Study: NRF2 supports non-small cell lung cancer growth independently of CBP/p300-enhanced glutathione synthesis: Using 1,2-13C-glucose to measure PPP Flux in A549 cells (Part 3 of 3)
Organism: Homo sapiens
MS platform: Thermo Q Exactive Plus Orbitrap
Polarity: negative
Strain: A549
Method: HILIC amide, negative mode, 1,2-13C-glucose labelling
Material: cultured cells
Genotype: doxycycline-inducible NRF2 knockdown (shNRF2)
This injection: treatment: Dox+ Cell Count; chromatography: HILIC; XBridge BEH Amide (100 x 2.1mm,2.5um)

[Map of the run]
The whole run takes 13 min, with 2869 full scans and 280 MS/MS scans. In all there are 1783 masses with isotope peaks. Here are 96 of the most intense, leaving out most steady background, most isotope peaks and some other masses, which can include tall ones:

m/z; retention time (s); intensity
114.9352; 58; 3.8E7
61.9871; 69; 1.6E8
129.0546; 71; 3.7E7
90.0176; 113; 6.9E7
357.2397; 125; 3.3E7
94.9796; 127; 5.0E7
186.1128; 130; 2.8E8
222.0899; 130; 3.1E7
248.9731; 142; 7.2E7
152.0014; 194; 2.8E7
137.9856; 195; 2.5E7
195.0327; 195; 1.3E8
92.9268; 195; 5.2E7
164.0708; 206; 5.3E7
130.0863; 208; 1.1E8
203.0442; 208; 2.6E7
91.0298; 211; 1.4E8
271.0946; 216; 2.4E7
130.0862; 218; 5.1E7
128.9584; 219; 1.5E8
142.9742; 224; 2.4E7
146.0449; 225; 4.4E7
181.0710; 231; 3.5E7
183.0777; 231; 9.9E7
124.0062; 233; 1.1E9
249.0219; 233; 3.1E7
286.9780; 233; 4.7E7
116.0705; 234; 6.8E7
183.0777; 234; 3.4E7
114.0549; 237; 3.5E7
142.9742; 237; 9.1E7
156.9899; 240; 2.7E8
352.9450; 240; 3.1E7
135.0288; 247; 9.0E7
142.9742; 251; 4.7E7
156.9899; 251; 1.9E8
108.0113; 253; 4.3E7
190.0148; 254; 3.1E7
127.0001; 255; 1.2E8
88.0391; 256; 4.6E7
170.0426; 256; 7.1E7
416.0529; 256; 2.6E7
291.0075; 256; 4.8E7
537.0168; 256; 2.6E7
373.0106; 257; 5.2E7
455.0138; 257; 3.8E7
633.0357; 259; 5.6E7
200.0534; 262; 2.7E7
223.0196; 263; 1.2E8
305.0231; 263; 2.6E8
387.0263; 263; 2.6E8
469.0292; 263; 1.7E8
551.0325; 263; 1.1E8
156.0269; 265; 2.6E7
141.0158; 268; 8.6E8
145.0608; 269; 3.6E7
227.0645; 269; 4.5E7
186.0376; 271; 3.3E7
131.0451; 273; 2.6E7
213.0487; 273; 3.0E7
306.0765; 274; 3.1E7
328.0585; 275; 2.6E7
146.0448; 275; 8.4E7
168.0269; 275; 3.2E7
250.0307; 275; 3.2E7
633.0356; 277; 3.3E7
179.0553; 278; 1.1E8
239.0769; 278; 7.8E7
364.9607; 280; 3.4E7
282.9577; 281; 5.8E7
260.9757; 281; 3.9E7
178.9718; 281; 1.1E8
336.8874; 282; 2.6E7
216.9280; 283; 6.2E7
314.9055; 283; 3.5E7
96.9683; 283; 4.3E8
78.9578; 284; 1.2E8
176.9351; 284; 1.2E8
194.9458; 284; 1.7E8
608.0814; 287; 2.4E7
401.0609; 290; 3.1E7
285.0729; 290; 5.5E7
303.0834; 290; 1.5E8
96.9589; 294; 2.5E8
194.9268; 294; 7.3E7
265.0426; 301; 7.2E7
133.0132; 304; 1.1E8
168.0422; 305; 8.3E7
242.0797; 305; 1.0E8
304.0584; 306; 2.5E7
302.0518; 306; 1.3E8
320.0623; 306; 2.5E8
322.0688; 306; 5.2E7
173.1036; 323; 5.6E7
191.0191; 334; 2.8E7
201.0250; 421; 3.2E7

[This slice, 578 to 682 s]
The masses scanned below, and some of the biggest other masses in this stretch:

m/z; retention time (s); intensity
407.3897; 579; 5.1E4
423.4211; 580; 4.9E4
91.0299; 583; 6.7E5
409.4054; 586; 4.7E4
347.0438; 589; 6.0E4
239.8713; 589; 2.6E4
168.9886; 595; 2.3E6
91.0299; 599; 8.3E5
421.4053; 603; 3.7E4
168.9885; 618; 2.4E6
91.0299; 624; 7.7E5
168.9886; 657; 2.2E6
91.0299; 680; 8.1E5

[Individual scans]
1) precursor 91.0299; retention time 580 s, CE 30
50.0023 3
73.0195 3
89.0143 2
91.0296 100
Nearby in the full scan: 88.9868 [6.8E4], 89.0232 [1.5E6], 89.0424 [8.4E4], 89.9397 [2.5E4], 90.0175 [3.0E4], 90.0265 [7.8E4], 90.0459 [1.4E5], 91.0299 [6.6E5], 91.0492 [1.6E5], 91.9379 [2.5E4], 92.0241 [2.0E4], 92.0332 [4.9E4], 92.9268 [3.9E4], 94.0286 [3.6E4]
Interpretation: Ion formula C5H3N2-; adduct and structure open. This scan alone may not settle the call.

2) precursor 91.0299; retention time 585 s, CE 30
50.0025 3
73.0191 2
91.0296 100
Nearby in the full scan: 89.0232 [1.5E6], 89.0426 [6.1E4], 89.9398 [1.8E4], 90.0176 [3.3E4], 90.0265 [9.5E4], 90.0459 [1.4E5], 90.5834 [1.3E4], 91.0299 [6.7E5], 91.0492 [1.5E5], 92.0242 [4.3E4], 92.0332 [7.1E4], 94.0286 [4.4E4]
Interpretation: Likely formula C5H4N2 ([M-H]-, ion C5H3N2-). This scan alone may not settle the call. Confidence 0.92.
Ranked candidates for C5H4N2 [M-H]-: Pyrrole-2-carbonitrile, N#Cc1ccc[nH]1 (0.31) | 1H-pyrrole-3-carbonitrile, N#Cc1cc[nH]c1 (0.05) | pent-2-enedinitrile, N#CC=CCC#N (0.03) | not listed (0.61)
Peaks: 50.0025 C3N- (C2H3N lost) | 91.0296 precursor

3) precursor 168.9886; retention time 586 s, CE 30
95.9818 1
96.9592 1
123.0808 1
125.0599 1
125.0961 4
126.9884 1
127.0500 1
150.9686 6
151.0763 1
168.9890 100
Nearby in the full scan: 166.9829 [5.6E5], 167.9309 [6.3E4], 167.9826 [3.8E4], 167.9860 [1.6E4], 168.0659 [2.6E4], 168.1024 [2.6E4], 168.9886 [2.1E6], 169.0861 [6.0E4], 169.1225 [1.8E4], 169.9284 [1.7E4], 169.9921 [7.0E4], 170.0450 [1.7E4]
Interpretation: Reads as inorganic or metal-containing ion. This scan alone may not settle the call. Confidence 0.78.

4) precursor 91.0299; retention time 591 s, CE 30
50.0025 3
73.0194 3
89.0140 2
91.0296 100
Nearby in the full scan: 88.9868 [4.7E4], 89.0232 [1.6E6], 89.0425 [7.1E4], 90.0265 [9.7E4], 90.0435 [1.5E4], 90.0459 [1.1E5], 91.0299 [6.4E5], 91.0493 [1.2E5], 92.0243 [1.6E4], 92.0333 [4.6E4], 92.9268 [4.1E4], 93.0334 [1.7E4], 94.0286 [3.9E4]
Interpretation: Best ion formula, uncertain: C5H3N2-. This scan alone may not settle the call.

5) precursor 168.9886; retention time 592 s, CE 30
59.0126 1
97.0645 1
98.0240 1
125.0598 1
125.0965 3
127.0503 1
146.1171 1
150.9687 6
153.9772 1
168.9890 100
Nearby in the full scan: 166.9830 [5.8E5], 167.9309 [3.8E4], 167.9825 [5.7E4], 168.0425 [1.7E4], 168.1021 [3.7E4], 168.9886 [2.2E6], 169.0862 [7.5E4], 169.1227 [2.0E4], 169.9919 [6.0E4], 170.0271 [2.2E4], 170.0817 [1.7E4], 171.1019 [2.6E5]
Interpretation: Reads as inorganic or metal-containing ion. This scan alone may not settle the call. Confidence 0.78.

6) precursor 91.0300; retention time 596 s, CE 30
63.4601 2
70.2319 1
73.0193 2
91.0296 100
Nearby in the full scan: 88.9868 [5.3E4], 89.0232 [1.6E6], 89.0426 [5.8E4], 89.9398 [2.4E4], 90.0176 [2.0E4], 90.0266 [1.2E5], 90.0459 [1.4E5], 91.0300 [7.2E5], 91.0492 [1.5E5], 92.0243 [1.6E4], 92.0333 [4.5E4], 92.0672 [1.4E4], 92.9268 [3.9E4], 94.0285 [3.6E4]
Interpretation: Best ion formula, uncertain: C5H3N2-. This scan alone may not settle the call.

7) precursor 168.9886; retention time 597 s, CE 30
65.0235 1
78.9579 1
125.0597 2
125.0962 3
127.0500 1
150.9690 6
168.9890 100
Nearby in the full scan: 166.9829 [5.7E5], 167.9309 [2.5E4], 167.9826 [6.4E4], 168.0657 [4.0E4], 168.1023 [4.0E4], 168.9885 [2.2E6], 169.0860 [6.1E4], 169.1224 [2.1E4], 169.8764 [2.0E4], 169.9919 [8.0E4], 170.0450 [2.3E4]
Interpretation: Reads as inorganic or metal-containing ion. Confidence 0.80.

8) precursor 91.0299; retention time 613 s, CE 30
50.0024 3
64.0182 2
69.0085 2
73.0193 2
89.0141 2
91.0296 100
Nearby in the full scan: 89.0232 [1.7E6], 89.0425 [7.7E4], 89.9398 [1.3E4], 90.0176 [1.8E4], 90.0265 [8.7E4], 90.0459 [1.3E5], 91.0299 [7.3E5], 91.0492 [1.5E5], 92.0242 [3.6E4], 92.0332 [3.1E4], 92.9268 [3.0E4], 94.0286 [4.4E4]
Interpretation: Ion formula C5H3N2-; adduct and structure open. This scan alone may not settle the call.

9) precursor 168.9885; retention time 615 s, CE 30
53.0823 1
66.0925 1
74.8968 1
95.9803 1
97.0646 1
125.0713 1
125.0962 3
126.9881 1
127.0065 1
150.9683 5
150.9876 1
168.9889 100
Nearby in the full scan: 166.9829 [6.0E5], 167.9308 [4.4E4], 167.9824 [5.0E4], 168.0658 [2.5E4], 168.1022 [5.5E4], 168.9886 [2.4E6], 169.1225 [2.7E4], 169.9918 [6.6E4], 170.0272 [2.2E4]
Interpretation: Reads as inorganic or metal-containing ion. Confidence 0.80.

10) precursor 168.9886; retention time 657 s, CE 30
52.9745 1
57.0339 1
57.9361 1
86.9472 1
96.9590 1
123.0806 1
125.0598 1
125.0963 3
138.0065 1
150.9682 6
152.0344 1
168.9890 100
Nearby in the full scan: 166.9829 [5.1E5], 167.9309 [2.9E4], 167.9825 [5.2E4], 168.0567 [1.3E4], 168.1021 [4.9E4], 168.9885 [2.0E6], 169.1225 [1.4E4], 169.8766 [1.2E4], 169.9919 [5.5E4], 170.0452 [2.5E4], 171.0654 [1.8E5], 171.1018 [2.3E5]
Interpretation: Reads as inorganic or metal-containing ion. This scan alone may not settle the call. Confidence 0.78.

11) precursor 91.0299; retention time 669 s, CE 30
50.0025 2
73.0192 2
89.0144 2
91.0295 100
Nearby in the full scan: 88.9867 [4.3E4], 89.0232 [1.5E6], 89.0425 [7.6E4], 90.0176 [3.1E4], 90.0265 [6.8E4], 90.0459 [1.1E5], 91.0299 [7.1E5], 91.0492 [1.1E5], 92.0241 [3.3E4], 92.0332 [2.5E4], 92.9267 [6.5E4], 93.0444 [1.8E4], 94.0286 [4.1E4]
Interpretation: Best ion formula, uncertain: C5H3N2-. This scan alone may not settle the call.

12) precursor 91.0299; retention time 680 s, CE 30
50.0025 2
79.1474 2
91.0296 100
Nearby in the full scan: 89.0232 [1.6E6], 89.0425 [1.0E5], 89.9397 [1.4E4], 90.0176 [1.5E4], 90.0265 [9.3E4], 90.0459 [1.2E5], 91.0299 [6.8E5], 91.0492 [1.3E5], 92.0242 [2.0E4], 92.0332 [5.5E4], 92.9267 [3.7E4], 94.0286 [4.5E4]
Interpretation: Likely formula C5H4N2 ([M-H]-, ion C5H3N2-). This scan alone may not settle the call. Confidence 0.92.
Ranked candidates for C5H4N2 [M-H]-: Pyrrole-2-carbonitrile, N#Cc1ccc[nH]1 (0.31) | 1H-pyrrole-3-carbonitrile, N#Cc1cc[nH]c1 (0.05) | pent-2-enedinitrile, N#CC=CCC#N (0.03) | not listed (0.61)
Peaks: 50.0025 C3N- (C2H3N lost) | 91.0296 precursor

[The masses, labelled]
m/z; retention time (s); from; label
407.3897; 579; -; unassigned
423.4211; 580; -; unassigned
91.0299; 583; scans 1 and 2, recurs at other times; probably C5H4N2 [M-H]- (perhaps background, or a peak's tail)
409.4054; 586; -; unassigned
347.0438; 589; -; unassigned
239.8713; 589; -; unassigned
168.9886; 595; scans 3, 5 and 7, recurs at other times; probably an inorganic or metal-containing ion (perhaps background, or a peak's tail)
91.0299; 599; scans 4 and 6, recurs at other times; tentatively C5H3N2- (perhaps background, or a peak's tail)
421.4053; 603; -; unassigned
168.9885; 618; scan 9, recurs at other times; probably an inorganic or metal-containing ion (perhaps background, or a peak's tail)
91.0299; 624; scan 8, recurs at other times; probably C5H3N2- (perhaps background, or a peak's tail)
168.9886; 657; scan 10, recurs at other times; probably an inorganic or metal-containing ion (perhaps background, or a peak's tail)
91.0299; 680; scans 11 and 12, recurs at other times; probably C5H4N2 [M-H]- (perhaps background, or a peak's tail)